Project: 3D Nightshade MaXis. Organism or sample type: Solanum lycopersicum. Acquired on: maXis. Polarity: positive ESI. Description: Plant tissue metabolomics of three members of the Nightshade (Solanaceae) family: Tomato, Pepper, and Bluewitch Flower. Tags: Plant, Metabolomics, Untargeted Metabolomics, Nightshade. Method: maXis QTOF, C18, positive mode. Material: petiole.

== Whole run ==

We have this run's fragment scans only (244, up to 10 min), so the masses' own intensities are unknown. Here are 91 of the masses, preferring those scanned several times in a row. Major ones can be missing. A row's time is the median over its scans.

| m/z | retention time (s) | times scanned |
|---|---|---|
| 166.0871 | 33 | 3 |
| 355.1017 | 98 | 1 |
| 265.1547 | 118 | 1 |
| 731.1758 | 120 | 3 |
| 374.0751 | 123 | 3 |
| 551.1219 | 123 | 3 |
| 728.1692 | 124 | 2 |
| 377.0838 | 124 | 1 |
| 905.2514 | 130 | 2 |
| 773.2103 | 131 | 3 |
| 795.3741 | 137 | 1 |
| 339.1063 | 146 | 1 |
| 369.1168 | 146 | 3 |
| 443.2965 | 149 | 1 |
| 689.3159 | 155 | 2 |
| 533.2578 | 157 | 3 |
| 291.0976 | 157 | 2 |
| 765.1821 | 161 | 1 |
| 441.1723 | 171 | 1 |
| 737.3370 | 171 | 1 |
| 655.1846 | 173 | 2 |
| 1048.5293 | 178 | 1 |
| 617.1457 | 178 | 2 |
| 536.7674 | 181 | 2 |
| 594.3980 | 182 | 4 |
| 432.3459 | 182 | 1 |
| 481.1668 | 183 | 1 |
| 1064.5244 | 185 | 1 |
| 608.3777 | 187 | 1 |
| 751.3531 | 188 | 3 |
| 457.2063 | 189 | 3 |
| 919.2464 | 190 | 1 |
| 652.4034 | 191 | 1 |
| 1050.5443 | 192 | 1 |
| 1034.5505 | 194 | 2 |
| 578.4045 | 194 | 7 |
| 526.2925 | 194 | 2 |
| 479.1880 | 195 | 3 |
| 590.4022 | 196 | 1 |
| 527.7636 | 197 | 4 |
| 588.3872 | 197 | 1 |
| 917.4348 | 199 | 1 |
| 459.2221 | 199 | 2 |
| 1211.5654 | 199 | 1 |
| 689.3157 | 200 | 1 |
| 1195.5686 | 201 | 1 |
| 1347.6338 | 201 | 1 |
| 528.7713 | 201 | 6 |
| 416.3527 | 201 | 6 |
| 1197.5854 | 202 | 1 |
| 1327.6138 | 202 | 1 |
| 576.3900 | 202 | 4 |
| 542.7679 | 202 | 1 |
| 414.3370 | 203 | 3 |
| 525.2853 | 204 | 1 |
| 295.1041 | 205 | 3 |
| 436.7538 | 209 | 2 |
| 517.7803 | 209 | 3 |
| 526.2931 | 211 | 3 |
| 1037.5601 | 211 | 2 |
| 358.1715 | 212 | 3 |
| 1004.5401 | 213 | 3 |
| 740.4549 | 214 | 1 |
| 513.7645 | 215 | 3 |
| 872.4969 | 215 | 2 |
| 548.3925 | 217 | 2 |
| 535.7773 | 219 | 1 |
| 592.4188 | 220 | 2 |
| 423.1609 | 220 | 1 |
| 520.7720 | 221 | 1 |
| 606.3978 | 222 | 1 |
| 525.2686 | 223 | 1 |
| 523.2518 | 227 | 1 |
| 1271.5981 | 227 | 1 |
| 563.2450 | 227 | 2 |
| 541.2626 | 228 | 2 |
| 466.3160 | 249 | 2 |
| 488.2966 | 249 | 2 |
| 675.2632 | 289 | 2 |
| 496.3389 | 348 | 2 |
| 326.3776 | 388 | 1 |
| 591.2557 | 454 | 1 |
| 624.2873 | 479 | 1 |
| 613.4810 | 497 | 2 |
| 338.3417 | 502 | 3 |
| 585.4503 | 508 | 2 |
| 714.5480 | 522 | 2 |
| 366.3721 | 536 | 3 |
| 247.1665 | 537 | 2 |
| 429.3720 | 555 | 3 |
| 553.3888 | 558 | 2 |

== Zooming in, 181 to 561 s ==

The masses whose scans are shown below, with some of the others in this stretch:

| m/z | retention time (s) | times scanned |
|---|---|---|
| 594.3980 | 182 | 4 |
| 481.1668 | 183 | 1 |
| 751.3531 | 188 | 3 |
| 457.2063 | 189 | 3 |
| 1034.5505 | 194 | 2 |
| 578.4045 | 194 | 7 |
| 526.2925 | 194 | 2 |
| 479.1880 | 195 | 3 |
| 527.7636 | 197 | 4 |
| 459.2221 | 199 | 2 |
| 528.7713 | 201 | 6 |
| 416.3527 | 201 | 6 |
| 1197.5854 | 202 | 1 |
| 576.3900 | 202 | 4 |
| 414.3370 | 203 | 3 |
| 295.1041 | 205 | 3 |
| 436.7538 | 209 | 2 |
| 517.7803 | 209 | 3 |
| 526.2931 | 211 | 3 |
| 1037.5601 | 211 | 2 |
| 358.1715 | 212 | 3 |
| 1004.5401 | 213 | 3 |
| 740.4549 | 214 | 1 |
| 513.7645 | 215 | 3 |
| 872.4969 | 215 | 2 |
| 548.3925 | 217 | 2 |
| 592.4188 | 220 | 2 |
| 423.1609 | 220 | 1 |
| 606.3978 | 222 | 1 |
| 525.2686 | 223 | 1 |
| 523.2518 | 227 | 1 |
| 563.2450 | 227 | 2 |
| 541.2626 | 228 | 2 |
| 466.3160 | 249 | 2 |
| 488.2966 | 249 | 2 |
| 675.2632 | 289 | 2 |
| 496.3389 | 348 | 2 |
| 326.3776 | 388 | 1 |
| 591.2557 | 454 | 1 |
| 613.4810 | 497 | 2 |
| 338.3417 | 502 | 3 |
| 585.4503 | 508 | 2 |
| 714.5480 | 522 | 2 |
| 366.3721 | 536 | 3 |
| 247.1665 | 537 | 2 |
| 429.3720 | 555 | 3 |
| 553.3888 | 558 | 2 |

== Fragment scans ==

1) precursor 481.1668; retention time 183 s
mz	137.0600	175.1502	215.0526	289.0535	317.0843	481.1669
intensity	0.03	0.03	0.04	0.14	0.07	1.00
Likely formula C21H30O11 ([M+Na]+, ion C21H30NaO11+).
Possible structures for C21H30O11 [M+Na]+ (probability):
  2-Methoxy-4-allylphenyl 6-O-apio-furanosyl-glucopyranoside, C=CCc1ccc(OC2OC(COC3OCC(O)(CO)C3O)C(O)C(O)C2O)c(OC)c1 (9%)
  Gein, C=CCc1ccc(OC2OC(COC3OCC(O)C(O)C3O)C(O)C(O)C2O)c(OC)c1 (6%)
  Eugenol O-[a-Arabinofuranosyl-(1->6)-b-glucopyranoside], C=CCc1ccc(OC2OC(COC3OC(CO)C(O)C3O)C(O)C(O)C2O)c(OC)c1 (6%)
  something else (79%)
Assigned peaks:
  481.1669 C21H30NaO11+ (precursor)
  317.0843 C11H18NaO9+ (C10H12O2 lost)
  289.0535 C9H14NaO9+ (C12H16O2 lost)
  215.0526 C7H12NaO6+
  175.1502 C13H19+
  137.0600 C8H9O2+

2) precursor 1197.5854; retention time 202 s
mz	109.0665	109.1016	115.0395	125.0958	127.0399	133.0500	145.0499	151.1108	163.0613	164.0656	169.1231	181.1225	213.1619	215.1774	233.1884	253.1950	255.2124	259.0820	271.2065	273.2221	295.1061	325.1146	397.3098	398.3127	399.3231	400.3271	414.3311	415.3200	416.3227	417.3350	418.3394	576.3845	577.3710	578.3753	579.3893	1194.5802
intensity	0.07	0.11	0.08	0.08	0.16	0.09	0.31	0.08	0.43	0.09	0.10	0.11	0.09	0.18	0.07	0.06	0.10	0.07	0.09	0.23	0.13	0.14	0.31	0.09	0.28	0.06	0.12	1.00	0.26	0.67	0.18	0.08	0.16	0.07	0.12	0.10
Composition C56H93O27+; not identified further. Class: Steroids and steroid derivatives.
Assigned peaks:
  417.3350 C27H45O3+
  415.3200 C27H43O3+
  397.3098 C27H41O2+
  325.1146 C12H21O10+
  273.2221 C19H29O+
  271.2065 C19H27O+
  259.0820 C11H15O7+
  255.2124 C19H27+
  253.1950 C19H25+
  181.1225 C11H17O2+
  169.1231 C10H17O2+
  163.0613 C6H11O5+
  151.1108 C10H15O+
  145.0499 C6H9O4+
  133.0500 C5H9O4+
  127.0399 C6H7O3+
  125.0958 C8H13O+
  115.0395 C5H7O3+
  109.1016 C8H13+
  109.0665 C7H9O+

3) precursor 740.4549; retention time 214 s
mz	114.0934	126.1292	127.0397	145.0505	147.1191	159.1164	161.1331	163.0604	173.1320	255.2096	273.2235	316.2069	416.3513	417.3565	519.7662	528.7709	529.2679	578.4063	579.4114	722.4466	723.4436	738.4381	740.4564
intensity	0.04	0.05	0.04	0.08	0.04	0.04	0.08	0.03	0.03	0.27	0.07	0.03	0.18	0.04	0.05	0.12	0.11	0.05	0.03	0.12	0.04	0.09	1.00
Likely formula C39H65NO12 ([M+H]+, ion C39H66NO12+). Class: Steroids and steroid derivatives.
Possible structures for C39H65NO12 [M+H]+ (probability):
  gamma-Tomatine, CC1CCC2(NC1)OC1CC3C4CCC5CC(OC6OC(CO)C(OC7OC(CO)C(O)C(O)C7O)C(O)C6O)CCC5(C)C4CCC3(C)C1C2C (16%)
  CC1CCC2(NC1)OC1CC3C4CCC5CC(OC6OC(CO)C(O)C(O)C6OC6OC(CO)C(O)C(O)C6O)CCC5(C)C4CCC3(C)C1C2C (in silico) (5%)
  CC1CCC2(NC1)OC1CC3C4CCC5CC(OC6OC(CO)C(O)C(OC7OC(CO)C(O)C(O)C7O)C6O)CCC5(C)C4CCC3(C)C1C2C (in silico) (4%)
  something else (75%)
Assigned peaks:
  740.4564 C39H66NO12+ (precursor)
  722.4466 C39H64NO11+ (H2O lost)
  578.4063 C33H56NO7+ (C6H10O5 lost)
  529.2679 C26H41O11+
  316.2069 C23H26N+
  273.2235 C19H29O+
  255.2096 C19H27+
  173.1320 C13H17+
  163.0604 C6H11O5+
  161.1331 C12H17+
  159.1164 C12H15+
  145.0505 C6H9O4+
  127.0397 C6H7O3+
  126.1292 C8H16N+

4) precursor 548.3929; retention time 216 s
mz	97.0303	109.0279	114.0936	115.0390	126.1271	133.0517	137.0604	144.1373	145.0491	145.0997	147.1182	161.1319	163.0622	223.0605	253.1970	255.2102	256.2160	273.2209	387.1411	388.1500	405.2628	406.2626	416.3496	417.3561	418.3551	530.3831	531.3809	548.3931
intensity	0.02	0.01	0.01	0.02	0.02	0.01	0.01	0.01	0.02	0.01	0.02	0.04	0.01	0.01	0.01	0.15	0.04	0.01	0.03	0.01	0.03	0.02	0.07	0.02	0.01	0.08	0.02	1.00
Tentative composition C32H54NO6+. Class: Steroids and steroid derivatives.
Assigned peaks:
  548.3931 C32H54NO6+ (precursor)
  530.3831 C32H52NO5+ (H2O lost)
  406.2626 C23H36NO5+ (C9H18O lost)
  405.2628 C24H37O5+ (C8H17NO lost)
  273.2209 C19H29O+
  255.2102 C19H27+
  253.1970 C19H25+
  223.0605 C11H11O5+
  161.1319 C12H17+
  147.1182 C11H15+
  145.0491 C6H9O4+
  144.1373 C8H18NO+
  137.0604 C8H9O2+
  126.1271 C8H16N+
  115.0390 C5H7O3+
  109.0279 C6H5O2+

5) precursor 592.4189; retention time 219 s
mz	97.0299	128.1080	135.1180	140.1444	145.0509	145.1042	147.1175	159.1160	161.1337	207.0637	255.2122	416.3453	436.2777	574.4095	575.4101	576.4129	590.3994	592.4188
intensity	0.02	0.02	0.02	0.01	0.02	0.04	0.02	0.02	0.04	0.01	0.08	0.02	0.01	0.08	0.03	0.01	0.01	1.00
Likely formula C34H57NO7 ([M+H]+, ion C34H58NO7+). A better scan would help confirm this.
Possible structures for C34H57NO7 [M+H]+ (probability):
  CC1CCC2(OC3CC4C5CCC6CC(OC7OC(CO)C(O)C(O)C7O)CCC6(C)C5CCC4(C)C3C2C)N(C)C1 (in silico) (15%)
  something else (85%)
Assigned peaks:
  592.4188 C34H58NO7+ (precursor)
  574.4095 C34H56NO6+ (H2O lost)
  255.2122 C19H27+
  161.1337 C12H17+
  159.1160 C12H15+
  147.1175 C11H15+
  145.0509 C6H9O4+
  140.1444 C9H18N+
  135.1180 C10H15+
  128.1080 C7H14NO+
  97.0299 C5H5O2+

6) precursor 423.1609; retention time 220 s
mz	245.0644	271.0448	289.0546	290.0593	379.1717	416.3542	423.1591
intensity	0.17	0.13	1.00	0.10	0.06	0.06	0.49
Likely formula C19H28O9 ([M+Na]+, ion C19H28NaO9+). Class: Prenol lipids.
Assigned peaks:
  423.1591 C19H28NaO9+ (precursor)
  379.1717 C18H28NaO7+ (CO2 lost)

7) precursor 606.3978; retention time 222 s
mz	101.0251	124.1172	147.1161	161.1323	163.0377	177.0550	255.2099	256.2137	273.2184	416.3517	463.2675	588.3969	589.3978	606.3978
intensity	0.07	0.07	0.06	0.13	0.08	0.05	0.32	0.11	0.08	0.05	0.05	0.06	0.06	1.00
Likely formula C34H55NO8 ([M+H]+, ion C34H56NO8+).
Possible structures for C34H55NO8 [M+H]+ (probability):
  COC(=O)C1OC(OC2CCC3(C)C(CCC4C3CCC3(C)C4CC4OC5(CCC(C)CN5)C(C)C43)C2)C(O)C(O)C1O (in silico) (13%)
  something else (87%)
Assigned peaks:
  606.3978 C34H56NO8+ (precursor)
  588.3969 C34H54NO7+ (H2O lost)
  463.2675 C26H39O7+ (C8H17NO lost)
  416.3517 C27H46NO2+ (C7H10O6 lost)
  255.2099 C19H27+
  177.0550 C10H9O3+
  161.1323 C12H17+
  147.1161 C11H15+
  101.0251 C4H5O3+

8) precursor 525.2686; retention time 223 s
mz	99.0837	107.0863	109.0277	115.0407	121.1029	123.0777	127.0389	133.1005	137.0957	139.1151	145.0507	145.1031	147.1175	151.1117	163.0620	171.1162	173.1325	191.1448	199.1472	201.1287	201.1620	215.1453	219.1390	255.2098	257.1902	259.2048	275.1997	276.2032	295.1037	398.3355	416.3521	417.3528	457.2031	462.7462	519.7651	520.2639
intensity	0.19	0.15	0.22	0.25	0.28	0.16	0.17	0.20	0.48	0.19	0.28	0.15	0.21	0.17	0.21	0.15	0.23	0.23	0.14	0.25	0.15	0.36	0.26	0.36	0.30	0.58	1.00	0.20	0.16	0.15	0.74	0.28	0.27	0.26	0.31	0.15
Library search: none. No confident formula. Losses from the precursor: C12H20O10 to 201.1620. Fragments with one fitting formula: 147.1175 C11H15+, 121.1029 C9H13+, 107.0863 C8H11+.

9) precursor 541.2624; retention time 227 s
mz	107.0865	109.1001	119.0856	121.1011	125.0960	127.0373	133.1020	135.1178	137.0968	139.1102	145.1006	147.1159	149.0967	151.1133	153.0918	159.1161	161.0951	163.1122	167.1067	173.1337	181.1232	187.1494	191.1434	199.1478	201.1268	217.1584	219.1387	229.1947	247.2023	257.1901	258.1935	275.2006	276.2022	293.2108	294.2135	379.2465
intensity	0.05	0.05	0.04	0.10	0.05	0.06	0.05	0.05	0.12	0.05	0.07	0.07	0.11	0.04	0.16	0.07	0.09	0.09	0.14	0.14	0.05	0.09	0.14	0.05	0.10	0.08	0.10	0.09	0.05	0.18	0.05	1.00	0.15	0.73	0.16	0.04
Likely formula C27H40O11 ([M+H]+, ion C27H41O11+).
Assigned peaks:
  379.2465 C22H35O5+ (C5H6O6 lost)
  293.2108 C18H29O3+
  275.2006 C18H27O2+
  257.1901 C18H25O+
  229.1947 C17H25+
  219.1387 C14H19O2+
  217.1584 C15H21O+
  201.1268 C14H17O+
  199.1478 C15H19+
  191.1434 C13H19O+
  187.1494 C14H19+
  181.1232 C11H17O2+
  173.1337 C13H17+
  167.1067 C10H15O2+
  163.1122 C11H15O+
  159.1161 C12H15+
  153.0918 C9H13O2+
  151.1133 C10H15O+
  149.0967 C10H13O+
  145.1006 C11H13+
  137.0968 C9H13O+
  135.1178 C10H15+
  133.1020 C10H13+
  125.0960 C8H13O+
  121.1011 C9H13+
  119.0856 C9H11+
  109.1001 C8H13+
  107.0865 C8H11+

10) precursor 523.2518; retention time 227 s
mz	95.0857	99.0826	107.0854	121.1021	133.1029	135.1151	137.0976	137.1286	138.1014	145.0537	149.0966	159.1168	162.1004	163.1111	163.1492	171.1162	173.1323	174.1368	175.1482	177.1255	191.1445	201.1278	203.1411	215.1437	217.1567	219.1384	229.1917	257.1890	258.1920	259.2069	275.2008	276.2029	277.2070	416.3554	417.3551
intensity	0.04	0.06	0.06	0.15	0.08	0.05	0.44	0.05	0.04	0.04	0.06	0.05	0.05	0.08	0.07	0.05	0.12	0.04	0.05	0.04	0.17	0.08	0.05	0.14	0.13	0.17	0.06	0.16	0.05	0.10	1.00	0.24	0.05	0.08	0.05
Elutes with scan 9, and together they fit one molecule, C27H40O11, as [M+H]+ there and [M+H-H2O]+ here. So this ion is probably C27H39O10+.
Possible structures for C27H38O10 [M+H]+ (probability):
  CC(C=CC1=C(C)C(=O)CCC1(C)C)=CC=CC(C)OC1OC(COC(=O)CC(=O)O)C(O)C(O)C1O (in silico) (12%)
  something else (88%)
Assigned peaks:
  275.2008 C18H27O2+
  259.2069 C18H27O+
  257.1890 C18H25O+
  219.1384 C14H19O2+
  215.1437 C15H19O+
  201.1278 C14H17O+
  191.1445 C13H19O+
  175.1482 C13H19+
  173.1323 C13H17+
  171.1162 C13H15+
  163.1492 C12H19+
  163.1111 C11H15O+
  159.1168 C12H15+
  149.0966 C10H13O+
  137.0976 C9H13O+
  133.1029 C10H13+
  121.1021 C9H13+
  107.0854 C8H11+
  95.0857 C7H11+

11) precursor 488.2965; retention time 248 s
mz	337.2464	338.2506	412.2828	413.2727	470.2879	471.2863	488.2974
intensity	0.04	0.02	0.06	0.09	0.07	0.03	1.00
[M+Na]+ of C26H43NO6; best candidate, uncertain: glycocholic acid, CC(CCC(=O)NCC(=O)O)C1CCC2C3C(O)CC4CC(O)CCC4(C)C3CC(O)C12C. Class: Steroids and steroid derivatives.
Possible structures for C26H43NO6 [M+Na]+ (probability):
  glycocholic acid, CC(CCC(=O)NCC(=O)O)C1CCC2C3C(O)CC4CC(O)CCC4(C)C3CC(O)C12C (58%)
  CC(CCC(=O)NCC(=O)O)C1CCC2C3CC(O)C4CC(O)CCC4(C)C3CC(O)C12C (4%)
  something else (38%)
Assigned peaks:
  488.2974 C26H43NNaO6+ (precursor)
  470.2879 C26H41NNaO5+ (H2O lost)
  413.2727 C26H37O4+
  338.2506 C23H32NO+

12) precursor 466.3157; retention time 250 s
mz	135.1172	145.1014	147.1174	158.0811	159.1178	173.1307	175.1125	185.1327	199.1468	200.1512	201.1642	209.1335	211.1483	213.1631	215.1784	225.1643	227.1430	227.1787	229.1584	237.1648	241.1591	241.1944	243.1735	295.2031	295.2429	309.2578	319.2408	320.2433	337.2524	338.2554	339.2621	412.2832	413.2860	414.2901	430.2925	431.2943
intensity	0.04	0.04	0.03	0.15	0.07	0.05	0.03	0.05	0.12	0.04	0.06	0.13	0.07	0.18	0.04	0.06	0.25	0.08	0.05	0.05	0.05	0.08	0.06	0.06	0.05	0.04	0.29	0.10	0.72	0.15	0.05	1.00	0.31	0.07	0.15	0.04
Comes out with scan 11, and the two masses fit one molecule, C26H43NO6, as [M+Na]+ there and [M+H]+ here. [M+H]+ of C26H43NO6; best candidate, uncertain: glycocholic acid, CC(CCC(=O)NCC(=O)O)C1CCC2C3C(O)CC4CC(O)CCC4(C)C3CC(O)C12C. Class: Steroids and steroid derivatives.
Possible structures for C26H43NO6 [M+H]+ (probability):
  glycocholic acid, CC(CCC(=O)NCC(=O)O)C1CCC2C3C(O)CC4CC(O)CCC4(C)C3CC(O)C12C (69%)
  CC(CCC(=O)NCC(=O)O)C1CCC2C3(O)CCC4CC(O)CCC4(C)C3CC(O)C12C (6%)
  something else (25%)
Assigned peaks:
  337.2524 C24H33O+
  319.2408 C24H31+
  243.1735 C17H23O+
  241.1944 C18H25+
  241.1591 C17H21O+
  237.1648 C18H21+
  229.1584 C16H21O+
  227.1787 C17H23+
  227.1430 C16H19O+
  225.1643 C17H21+
  213.1631 C16H21+
  211.1483 C16H19+
  209.1335 C16H17+
  201.1642 C15H21+
  185.1327 C14H17+
  159.1178 C12H15+
  158.0811 C7H12NO3+
  135.1172 C10H15+

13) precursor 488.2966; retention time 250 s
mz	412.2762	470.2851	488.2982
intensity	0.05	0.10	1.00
[M+Na]+ of C26H43NO6; probably glycocholic acid, CC(CCC(=O)NCC(=O)O)C1CCC2C3C(O)CC4CC(O)CCC4(C)C3CC(O)C12C or a near isomer. Class: Steroids and steroid derivatives. A better scan would help confirm this.
Possible structures for C26H43NO6 [M+Na]+ (probability):
  glycocholic acid, CC(CCC(=O)NCC(=O)O)C1CCC2C3C(O)CC4CC(O)CCC4(C)C3CC(O)C12C (29%)
  glycohyocholic acid, CC(CCC(=O)NCC(=O)O)C1CCC2C3C(O)C(O)C4CC(O)CCC4(C)C3CCC12C (12%)
  CC(CCC(=O)NCC(=O)O)C1CCC2C3CC(O)C4CC(O)CCC4(C)C3CC(O)C12C (12%)
  CC(CCC(=O)NCC(=O)O)C1CCC2C3(O)CCC4CC(O)CCC4(C)C3CC(O)C12C (6%)
  something else (41%)
Assigned peaks:
  488.2982 C26H43NNaO6+ (precursor)
  470.2851 C26H41NNaO5+ (H2O lost)

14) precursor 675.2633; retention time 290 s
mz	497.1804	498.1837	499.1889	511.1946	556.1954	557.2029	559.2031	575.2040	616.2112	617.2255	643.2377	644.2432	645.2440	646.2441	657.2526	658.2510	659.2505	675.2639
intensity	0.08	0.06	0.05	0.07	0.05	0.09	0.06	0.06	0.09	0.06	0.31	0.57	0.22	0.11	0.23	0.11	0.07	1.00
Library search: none. No confident formula. Losses from the precursor: H2O to 657.2526, CH4O to 643.2377.

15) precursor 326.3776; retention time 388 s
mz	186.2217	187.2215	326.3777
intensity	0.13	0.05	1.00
Didecyl-dimethylammonium, CCCCCCCCCC[N+](C)(C)CCCCCCCCCC or a close isomer (C22H48N, [M]+). Class: Organonitrogen compounds.
Assigned peaks:
  326.3777 C22H48N+ (precursor)
  186.2217 C12H28N+ (C10H20 lost)

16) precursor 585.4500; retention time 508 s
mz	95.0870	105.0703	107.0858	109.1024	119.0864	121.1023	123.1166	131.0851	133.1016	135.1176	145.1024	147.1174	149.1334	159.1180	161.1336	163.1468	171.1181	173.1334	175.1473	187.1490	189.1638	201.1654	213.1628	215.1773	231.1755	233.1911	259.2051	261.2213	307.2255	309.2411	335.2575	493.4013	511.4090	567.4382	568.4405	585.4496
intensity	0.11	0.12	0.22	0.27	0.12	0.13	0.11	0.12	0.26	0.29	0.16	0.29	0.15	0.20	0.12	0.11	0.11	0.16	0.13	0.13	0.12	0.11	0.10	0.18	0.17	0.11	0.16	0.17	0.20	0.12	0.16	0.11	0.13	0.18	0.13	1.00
Tentative composition C37H61O5+.
Assigned peaks:
  585.4496 C37H61O5+ (precursor)
  567.4382 C37H59O4+ (H2O lost)
  493.4013 C34H53O2+ (C3H8O3 lost)
  335.2575 C21H35O3+
  309.2411 C19H33O3+
  307.2255 C19H31O3+
  261.2213 C18H29O+
  259.2051 C18H27O+
  233.1911 C16H25O+
  231.1755 C16H23O+
  213.1628 C16H21+
  201.1654 C15H21+
  189.1638 C14H21+
  187.1490 C14H19+
  175.1473 C13H19+
  173.1334 C13H17+
  171.1181 C13H15+
  161.1336 C12H17+
  159.1180 C12H15+
  149.1334 C11H17+
  147.1174 C11H15+
  145.1024 C11H13+
  135.1176 C10H15+
  133.1016 C10H13+
  131.0851 C10H11+
  123.1166 C9H15+
  121.1023 C9H13+
  119.0864 C9H11+
  109.1024 C8H13+
  107.0858 C8H11+
  105.0703 C8H9+
  95.0870 C7H11+

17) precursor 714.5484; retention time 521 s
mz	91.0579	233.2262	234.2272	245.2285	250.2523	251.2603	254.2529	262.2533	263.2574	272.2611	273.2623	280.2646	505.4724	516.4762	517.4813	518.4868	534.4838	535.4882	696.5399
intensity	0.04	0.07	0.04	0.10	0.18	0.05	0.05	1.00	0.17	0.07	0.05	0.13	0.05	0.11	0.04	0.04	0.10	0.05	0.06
Tentatively the lipid HexCer 34:2;O3 (C40H75NO9, [M+H]+).
Assigned peaks:
  696.5399 C40H74NO8+ (H2O lost)
  280.2646 C18H34NO+
  272.2611 C16H34NO2+
  262.2533 C18H32N+
  250.2523 C17H32N+
  245.2285 C18H29+
  233.2262 C17H29+

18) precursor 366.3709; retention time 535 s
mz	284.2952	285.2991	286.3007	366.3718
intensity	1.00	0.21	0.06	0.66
Tentatively N-cyclohexyloctadecanamide, CCCCCCCCCCCCCCCCCC(=O)NC1CCCCC1 or a related isomer (C24H47NO, [M+H]+).
Assigned peaks:
  366.3718 C24H48NO+ (precursor)
  284.2952 C18H38NO+ (C6H10 lost)

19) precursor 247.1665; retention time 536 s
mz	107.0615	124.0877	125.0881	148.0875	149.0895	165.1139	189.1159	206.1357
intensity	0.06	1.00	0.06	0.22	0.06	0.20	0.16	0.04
Tentative composition C12H19N6+.
Assigned peaks:
  165.1139 C8H13N4+ (C4H6N2 lost)
  148.0875 C8H10N3+ (C4H9N3 lost)
  124.0877 C6H10N3+ (C6H9N3 lost)
  107.0615 C6H7N2+ (C6H12N4 lost)

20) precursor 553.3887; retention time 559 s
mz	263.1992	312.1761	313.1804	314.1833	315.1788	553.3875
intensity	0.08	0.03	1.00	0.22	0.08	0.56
Likely formula C30H58O5S ([M+Na]+, ion C30H58NaO5S+).
Possible structures for C30H58O5S [M+Na]+ (probability):
  Didodecyl 3,3'-sulphinylbispropionate, CCCCCCCCCCCCOC(=O)CC[S+]([O-])CCC(=O)OCCCCCCCCCCCC (37%)
  something else (63%)
Assigned peaks:
  553.3875 C30H58NaO5S+ (precursor)
  313.1804 C15H30NaO3S+

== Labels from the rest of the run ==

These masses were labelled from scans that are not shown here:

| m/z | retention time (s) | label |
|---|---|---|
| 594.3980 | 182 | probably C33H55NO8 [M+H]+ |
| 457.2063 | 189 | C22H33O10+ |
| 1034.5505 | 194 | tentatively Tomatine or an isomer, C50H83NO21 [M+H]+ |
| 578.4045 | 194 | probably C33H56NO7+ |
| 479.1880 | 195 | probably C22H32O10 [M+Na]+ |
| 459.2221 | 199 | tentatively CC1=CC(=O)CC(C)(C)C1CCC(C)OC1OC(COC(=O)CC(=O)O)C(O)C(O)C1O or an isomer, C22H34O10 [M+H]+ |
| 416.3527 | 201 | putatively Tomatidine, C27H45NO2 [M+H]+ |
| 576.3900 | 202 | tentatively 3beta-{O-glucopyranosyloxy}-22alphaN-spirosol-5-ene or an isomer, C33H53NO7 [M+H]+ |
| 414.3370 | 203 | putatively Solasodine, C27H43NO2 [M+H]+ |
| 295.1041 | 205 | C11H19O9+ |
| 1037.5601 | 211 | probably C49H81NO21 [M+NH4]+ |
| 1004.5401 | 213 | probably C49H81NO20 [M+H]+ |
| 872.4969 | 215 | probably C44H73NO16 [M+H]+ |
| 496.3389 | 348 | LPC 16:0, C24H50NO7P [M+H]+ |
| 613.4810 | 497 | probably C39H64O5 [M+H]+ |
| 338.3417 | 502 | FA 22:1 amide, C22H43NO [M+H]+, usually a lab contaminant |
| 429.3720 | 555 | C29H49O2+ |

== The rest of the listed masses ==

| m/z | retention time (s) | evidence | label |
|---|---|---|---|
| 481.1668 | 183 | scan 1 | probably C21H30O11 [M+Na]+ |
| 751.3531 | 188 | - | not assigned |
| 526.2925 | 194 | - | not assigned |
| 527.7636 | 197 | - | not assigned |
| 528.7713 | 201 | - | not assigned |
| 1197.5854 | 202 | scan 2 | C56H93O27+ |
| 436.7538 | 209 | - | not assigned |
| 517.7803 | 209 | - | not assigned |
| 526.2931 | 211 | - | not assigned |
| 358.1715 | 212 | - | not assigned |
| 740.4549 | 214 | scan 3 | probably C39H65NO12 [M+H]+ |
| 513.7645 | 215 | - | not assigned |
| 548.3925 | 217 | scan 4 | tentatively C32H54NO6+ |
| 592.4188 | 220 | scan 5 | probably C34H57NO7 [M+H]+ |
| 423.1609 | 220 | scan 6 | probably C19H28O9 [M+Na]+ |
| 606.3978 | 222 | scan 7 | probably C34H55NO8 [M+H]+ |
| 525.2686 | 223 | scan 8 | not assigned |
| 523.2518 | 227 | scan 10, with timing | probably [M+H-H2O]+ of the molecule that gives 541.2626 (C27H40O11) |
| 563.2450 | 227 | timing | probably [M+Na]+ of the molecule that gives 541.2626 (C27H40O11) |
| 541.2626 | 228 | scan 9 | probably C27H40O11 [M+H]+ |
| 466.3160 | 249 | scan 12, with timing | probably [M+H]+ of the molecule that gives 488.2966 (likely glycocholic acid or an isomer) |
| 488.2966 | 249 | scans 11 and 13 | likely glycocholic acid or an isomer, C26H43NO6 [M+Na]+ |
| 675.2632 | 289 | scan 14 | not assigned |
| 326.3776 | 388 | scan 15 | Didecyl-dimethylammonium or an isomer, C22H48N [M]+, usually a lab contaminant |
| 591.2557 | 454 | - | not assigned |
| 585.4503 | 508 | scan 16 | tentatively C37H61O5+ |
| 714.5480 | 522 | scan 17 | tentatively HexCer 34:2;O3, C40H75NO9 [M+H]+ |
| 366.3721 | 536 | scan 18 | tentatively N-cyclohexyloctadecanamide or an isomer, C24H47NO [M+H]+, usually a lab contaminant |
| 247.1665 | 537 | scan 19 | tentatively C12H19N6+ |
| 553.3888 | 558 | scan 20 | probably C30H58O5S [M+Na]+ |

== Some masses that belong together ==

- At 228 s, 3 masses probably come from one molecule, C27H40O11: 541.2626 [M+H]+, 563.2450 [M+Na]+ and 523.2518 [M+H-H2O]+.
- At 249 s, 2 masses probably come from one molecule, likely glycocholic acid or an isomer (C26H43NO6): 488.2966 [M+Na]+ and 466.3160 [M+H]+.